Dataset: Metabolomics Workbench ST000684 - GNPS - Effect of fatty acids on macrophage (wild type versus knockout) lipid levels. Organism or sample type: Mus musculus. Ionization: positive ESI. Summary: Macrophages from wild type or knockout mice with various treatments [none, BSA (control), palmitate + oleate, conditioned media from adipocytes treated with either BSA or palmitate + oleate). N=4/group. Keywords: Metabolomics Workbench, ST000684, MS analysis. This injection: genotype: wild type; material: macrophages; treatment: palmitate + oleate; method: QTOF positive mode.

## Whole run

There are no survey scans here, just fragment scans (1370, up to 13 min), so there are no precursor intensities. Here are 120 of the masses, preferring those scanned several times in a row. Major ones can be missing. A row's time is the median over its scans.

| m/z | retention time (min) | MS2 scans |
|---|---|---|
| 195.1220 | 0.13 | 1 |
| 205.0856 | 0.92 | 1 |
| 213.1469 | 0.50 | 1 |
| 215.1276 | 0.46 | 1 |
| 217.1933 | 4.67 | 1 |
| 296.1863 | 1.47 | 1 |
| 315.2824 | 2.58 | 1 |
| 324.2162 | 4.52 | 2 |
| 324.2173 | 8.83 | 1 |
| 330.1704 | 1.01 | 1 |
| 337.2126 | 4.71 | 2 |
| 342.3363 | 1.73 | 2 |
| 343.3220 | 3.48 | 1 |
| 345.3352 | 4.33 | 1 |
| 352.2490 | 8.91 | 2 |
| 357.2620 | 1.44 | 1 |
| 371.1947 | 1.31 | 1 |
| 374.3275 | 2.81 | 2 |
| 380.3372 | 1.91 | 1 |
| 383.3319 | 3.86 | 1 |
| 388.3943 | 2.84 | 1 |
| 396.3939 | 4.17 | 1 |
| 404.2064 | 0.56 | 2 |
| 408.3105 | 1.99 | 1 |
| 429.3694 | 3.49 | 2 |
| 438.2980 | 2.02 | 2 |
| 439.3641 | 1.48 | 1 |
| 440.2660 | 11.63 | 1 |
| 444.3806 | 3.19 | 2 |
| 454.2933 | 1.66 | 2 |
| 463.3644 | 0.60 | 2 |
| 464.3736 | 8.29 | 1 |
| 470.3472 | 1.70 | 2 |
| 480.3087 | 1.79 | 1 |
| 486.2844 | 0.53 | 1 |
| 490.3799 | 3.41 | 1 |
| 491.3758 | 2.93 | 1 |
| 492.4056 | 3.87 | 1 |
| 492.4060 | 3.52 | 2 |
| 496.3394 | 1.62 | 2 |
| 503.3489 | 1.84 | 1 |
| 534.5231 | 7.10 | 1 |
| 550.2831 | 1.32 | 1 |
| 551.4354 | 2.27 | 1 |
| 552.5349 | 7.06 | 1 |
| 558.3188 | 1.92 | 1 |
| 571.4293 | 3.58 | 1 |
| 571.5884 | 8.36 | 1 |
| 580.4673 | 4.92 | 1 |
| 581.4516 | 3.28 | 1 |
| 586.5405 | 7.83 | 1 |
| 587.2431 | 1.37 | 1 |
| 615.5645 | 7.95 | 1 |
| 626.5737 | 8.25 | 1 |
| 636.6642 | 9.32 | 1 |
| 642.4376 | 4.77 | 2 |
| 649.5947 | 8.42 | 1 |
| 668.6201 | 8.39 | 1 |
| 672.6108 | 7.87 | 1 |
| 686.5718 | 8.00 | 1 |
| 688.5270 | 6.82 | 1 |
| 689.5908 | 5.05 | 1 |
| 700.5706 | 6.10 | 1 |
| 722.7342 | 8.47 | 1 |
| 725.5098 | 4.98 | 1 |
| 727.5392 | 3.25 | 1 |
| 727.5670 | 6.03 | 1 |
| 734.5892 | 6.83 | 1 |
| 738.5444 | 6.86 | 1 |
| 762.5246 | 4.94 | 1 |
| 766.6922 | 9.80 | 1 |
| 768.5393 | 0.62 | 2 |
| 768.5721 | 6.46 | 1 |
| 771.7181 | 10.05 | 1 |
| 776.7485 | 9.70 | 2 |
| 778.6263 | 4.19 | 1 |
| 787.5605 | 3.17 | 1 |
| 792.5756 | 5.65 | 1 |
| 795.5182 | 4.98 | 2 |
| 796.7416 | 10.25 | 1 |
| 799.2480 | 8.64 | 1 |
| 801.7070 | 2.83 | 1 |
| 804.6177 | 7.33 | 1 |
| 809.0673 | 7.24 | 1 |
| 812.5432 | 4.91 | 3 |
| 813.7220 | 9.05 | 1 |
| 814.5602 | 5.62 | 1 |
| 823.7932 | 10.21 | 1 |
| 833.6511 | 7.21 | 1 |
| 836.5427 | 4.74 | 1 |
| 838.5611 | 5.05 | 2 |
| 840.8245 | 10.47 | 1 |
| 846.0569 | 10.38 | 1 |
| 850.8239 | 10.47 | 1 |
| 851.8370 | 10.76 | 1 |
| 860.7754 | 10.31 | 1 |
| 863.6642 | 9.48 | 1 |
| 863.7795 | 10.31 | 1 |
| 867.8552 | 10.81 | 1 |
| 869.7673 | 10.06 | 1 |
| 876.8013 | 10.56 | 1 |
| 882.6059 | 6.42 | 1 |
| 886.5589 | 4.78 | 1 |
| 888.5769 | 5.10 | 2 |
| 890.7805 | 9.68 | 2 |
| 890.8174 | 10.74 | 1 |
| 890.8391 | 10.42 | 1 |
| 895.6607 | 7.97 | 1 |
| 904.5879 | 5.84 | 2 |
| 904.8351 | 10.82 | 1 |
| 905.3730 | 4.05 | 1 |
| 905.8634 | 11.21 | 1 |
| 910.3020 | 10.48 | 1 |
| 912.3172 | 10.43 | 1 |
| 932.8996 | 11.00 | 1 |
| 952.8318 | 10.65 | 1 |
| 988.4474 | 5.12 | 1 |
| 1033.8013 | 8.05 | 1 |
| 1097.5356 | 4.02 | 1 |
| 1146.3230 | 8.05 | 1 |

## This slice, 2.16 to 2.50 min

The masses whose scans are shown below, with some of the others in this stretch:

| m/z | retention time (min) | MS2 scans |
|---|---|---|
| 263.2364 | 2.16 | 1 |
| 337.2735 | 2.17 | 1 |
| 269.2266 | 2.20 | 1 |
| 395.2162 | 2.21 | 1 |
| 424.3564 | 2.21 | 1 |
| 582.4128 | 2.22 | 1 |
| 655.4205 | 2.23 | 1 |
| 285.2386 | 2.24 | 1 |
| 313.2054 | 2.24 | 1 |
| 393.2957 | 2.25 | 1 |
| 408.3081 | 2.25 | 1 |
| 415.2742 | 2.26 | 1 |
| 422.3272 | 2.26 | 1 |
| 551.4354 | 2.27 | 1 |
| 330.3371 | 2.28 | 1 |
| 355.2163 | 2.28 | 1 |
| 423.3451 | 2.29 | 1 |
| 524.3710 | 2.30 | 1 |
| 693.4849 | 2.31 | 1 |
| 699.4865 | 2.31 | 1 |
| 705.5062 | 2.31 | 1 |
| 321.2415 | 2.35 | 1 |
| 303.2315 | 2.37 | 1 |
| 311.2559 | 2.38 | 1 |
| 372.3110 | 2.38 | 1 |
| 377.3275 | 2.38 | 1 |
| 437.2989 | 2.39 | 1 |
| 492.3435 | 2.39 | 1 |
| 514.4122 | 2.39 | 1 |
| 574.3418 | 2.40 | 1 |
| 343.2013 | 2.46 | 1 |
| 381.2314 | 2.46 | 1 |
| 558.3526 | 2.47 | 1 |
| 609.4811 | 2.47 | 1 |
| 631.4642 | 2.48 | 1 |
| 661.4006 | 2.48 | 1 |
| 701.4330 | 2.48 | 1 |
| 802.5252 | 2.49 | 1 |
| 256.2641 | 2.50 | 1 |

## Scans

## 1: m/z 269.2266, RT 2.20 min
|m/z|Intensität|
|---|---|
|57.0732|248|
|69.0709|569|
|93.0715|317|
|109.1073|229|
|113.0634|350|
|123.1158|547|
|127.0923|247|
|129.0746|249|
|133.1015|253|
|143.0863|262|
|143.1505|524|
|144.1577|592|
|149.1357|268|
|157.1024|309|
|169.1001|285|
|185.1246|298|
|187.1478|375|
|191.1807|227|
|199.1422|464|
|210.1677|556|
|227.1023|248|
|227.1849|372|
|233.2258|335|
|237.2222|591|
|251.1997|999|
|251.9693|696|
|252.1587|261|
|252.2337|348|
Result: Precursor loses C6H6 to 191.1807. By mass alone: 143.0863 C11H11+, 133.1015 C10H13+.

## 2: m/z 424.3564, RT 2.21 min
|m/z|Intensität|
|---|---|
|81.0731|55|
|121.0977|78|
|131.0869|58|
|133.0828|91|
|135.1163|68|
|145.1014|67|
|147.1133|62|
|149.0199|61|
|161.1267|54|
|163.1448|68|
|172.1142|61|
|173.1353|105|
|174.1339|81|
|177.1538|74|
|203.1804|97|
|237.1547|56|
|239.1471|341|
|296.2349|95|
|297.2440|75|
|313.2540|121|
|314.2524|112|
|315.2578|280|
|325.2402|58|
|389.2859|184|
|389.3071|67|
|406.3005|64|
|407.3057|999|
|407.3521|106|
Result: By mass alone: 174.1339 C6H16N5O+, 145.1014 C11H13+, 135.1163 C10H15+.

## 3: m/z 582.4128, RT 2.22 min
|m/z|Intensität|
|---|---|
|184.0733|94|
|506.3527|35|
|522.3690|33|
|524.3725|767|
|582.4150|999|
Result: Ion formula probably C29H61NO8P+.
Possible structures for C29H60NO8P [M+H]+ (probability): CCCCCCCCCCCCCCCCOCC(COP(=O)([O-])OCC[N+](C)(C)C)OCCCCC(=O)O 0.11 | none of these 0.89
Peak assignments: 184.0733 C5H15NO4P+ | 524.3725 C26H55NO7P+ (C3H6O lost) | 582.4150 C29H61NO8P+ (precursor)

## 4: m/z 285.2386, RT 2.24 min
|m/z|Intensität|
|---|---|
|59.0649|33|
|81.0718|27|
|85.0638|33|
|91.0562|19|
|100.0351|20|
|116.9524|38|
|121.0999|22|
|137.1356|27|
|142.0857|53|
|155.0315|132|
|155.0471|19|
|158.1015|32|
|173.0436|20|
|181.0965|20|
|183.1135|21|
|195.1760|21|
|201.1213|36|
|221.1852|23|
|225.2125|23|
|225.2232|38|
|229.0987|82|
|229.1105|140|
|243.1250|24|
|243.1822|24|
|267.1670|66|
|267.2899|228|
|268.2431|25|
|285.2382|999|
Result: Not annotated.

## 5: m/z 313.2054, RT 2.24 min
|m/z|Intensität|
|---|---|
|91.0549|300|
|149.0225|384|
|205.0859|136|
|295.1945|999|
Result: Precursor loses H2O to 295.1945. By mass alone: 91.0549 C7H7+. Often a marker: 91.0549 (benzyl or tropylium); isomers are possible.

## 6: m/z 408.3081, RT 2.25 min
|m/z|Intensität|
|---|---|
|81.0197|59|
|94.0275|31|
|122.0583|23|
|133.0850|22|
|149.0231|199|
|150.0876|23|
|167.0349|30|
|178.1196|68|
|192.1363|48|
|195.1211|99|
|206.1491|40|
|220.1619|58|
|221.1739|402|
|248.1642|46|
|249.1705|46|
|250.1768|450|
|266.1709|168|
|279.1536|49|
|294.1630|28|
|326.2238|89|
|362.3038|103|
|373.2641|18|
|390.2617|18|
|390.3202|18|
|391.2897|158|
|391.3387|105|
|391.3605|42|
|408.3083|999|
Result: Ion formula probably C24H42NO4+. This scan alone may not settle the call.

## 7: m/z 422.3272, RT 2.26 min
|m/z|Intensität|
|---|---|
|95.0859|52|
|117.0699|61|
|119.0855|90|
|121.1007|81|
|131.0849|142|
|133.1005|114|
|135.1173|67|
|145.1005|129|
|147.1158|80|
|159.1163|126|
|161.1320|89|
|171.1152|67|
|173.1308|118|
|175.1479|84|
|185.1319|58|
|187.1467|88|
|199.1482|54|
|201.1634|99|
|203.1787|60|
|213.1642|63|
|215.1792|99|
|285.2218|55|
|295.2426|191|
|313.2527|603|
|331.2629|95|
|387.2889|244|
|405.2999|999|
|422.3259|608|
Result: Ion C25H44NO4+, likely [M+NH4]+ of C25H40O4; structure open. Class: Glycerolipids.
Peak assignments: 95.0859 C7H11+ | 117.0699 C9H9+ | 119.0855 C9H11+ | 121.1007 C9H13+ | 131.0849 C10H11+ | 133.1005 C10H13+ | 135.1173 C10H15+ | 145.1005 C11H13+ | 147.1158 C11H15+ | 159.1163 C12H15+ | 161.1320 C12H17+ | 175.1479 C13H19+ | 185.1319 C14H17+ | 199.1482 C15H19+ | 201.1634 C15H21+ | 203.1787 C15H23+ | 213.1642 C16H21+ | 215.1792 C16H23+ | 295.2426 C22H31+ | 313.2527 C22H33O+ | 331.2629 C22H35O2+ (C3H9NO2 lost) | 387.2889 C25H39O3+ (H2O + NH3 lost) | 405.2999 C25H41O4+ (NH3 lost) | 422.3259 C25H44NO4+ (precursor)

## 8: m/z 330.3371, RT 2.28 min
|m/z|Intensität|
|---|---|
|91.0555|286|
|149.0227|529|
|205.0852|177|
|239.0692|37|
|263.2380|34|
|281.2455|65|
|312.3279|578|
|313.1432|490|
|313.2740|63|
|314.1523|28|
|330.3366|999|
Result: Ion formula probably C20H44NO2+.

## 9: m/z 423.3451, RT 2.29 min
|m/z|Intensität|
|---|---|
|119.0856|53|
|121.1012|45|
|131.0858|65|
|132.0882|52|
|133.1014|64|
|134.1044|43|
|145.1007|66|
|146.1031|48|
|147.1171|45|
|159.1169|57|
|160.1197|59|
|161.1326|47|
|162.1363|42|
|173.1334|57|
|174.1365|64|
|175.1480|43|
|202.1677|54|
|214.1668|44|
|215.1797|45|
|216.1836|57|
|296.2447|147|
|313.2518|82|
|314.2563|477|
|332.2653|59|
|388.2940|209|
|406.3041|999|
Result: By mass alone: 173.1334 C13H17+, 159.1169 C12H15+, 145.1007 C11H13+, 133.1014 C10H13+, 131.0858 C10H11+, 119.0856 C9H11+.

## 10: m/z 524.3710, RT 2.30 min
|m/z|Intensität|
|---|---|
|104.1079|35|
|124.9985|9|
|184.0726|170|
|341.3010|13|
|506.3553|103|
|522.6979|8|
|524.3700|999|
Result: Level 3: LPC 18:0 | C26H54NO7P | [M+H]+.
Peak assignments: 104.1079 C5H14NO+ | 184.0726 C5H15NO4P+ | 524.3700 C26H55NO7P+ (precursor)

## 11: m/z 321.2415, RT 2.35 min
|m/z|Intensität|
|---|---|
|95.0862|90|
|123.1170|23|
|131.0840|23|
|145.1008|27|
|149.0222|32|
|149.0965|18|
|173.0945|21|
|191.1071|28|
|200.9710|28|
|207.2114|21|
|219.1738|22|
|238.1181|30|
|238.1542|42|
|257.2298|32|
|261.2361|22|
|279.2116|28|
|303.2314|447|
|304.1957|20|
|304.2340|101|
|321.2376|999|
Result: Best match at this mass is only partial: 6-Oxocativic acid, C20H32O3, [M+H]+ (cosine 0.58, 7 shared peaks). Formula candidates: C20H33O3+, score 0.91. If right, neutral C20H32O3, [M+H]+. Under C20H33O3+: peaks explained: 303.2314 C20H31O2+, 219.1738 C15H23O+, 207.2114 C15H27+, 191.1071 C12H15O2+, 149.0965 C10H13O+, 145.1008 C11H13+, 123.1170 C9H15+, 95.0862 C7H11+. Precursor loses H2O to 303.2314.

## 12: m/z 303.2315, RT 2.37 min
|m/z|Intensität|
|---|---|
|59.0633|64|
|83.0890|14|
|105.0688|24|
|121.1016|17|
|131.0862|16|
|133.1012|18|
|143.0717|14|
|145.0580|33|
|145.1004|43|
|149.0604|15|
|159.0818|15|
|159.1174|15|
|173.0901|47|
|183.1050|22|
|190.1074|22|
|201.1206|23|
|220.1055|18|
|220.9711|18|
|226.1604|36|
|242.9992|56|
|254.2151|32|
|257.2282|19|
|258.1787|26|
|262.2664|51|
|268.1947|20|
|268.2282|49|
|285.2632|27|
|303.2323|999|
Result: Ion formula probably C20H31O2+.

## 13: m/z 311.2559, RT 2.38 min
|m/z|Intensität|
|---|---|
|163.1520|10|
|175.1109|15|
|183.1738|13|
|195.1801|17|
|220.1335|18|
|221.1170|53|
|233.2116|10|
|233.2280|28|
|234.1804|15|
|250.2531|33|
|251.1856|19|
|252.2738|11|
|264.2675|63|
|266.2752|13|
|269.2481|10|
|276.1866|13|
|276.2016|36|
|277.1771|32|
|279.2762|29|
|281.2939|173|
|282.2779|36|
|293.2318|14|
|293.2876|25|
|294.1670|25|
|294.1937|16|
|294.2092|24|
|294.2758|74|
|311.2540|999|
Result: Ion formula probably C17H36NaO3+. This ion alone may not settle the call.

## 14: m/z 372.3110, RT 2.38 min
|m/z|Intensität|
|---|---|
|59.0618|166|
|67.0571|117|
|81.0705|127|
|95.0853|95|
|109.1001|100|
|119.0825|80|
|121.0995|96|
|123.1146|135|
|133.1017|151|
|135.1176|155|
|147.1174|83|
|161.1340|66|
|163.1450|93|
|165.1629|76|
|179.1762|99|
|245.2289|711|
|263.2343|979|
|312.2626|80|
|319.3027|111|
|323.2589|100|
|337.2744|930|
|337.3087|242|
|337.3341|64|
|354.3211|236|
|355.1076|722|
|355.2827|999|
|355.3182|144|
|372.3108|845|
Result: Precursor loses NH3 to 355.2827, H2O + NH3 to 337.2744. By mass alone: 165.1629 C12H21+, 147.1174 C11H15+, 135.1176 C10H15+, 133.1017 C10H13+, 95.0853 C7H11+, 81.0705 C6H9+.

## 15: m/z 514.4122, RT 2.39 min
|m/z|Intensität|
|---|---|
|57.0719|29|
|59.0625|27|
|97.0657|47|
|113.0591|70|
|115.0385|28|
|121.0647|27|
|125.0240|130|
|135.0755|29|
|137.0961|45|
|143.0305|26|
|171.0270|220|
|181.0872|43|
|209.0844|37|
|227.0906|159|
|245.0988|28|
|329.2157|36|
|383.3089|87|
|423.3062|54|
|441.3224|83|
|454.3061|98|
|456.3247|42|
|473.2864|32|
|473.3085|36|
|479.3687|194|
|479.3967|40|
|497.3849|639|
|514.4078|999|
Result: Ion C29H56NO6+, likely [M+NH4]+ of C29H52O6; structure open.
Peak assignments: 97.0657 C6H9O+ | 113.0591 C6H9O2+ | 115.0385 C5H7O3+ | 121.0647 C8H9O+ | 125.0240 C6H5O3+ | 137.0961 C9H13O+ | 227.0906 C11H15O5+ | 441.3224 C25H45O6+ (C4H11N lost) | 497.3849 C29H53O6+ (NH3 lost) | 514.4078 C29H56NO6+ (precursor)

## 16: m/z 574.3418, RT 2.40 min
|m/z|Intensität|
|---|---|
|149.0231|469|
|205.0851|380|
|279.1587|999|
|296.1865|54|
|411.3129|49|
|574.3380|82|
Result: Formula candidates: C29H52NO8S+, score 0.10.

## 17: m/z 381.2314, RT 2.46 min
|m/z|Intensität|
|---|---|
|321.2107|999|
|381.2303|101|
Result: Formula candidates: C18H37O6S+, score 0.23. Precursor loses C2H4O2 to 321.2107.

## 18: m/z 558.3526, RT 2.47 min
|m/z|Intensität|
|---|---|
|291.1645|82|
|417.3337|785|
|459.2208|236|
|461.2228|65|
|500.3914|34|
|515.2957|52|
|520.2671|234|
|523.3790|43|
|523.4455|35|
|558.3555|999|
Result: lysophosphatidylethanolamine; LPE 24:4; C29H52NO7P; [M+H]+.
Peak assignments: 417.3337 C27H45O3+ | 558.3555 C29H53NO7P+ (precursor)

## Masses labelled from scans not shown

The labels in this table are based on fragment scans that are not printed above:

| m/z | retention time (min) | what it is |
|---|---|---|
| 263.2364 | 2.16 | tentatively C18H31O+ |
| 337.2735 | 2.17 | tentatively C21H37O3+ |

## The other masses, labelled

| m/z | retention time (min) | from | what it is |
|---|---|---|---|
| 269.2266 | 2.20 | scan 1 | unknown |
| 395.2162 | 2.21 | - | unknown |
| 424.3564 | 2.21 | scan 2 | unknown |
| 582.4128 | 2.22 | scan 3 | tentatively C29H61NO8P+ |
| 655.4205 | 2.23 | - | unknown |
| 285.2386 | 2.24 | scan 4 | unknown |
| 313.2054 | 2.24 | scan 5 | unknown |
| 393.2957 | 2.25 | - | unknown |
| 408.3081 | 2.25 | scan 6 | tentatively C24H42NO4+ |
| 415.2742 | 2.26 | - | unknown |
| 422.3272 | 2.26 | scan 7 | probably C25H40O4 [M+NH4]+ |
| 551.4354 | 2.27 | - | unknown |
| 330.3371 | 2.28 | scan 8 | tentatively C20H44NO2+ |
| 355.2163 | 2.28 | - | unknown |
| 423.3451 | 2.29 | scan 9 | unknown |
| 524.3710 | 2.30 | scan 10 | LPC 18:0, C26H54NO7P [M+H]+ |
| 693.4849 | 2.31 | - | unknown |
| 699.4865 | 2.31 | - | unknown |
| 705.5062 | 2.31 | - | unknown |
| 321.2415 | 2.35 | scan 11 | unknown |
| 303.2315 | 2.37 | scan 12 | tentatively C20H31O2+ |
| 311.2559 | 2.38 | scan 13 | tentatively C17H36NaO3+ |
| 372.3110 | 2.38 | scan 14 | unknown |
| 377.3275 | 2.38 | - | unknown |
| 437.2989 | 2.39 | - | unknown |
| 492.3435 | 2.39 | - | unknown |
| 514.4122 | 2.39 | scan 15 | probably C29H52O6 [M+NH4]+ |
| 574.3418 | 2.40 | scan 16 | unknown |
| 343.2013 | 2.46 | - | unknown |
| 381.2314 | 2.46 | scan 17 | unknown |
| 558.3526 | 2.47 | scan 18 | LPE 24:4, C29H52NO7P [M+H]+ |
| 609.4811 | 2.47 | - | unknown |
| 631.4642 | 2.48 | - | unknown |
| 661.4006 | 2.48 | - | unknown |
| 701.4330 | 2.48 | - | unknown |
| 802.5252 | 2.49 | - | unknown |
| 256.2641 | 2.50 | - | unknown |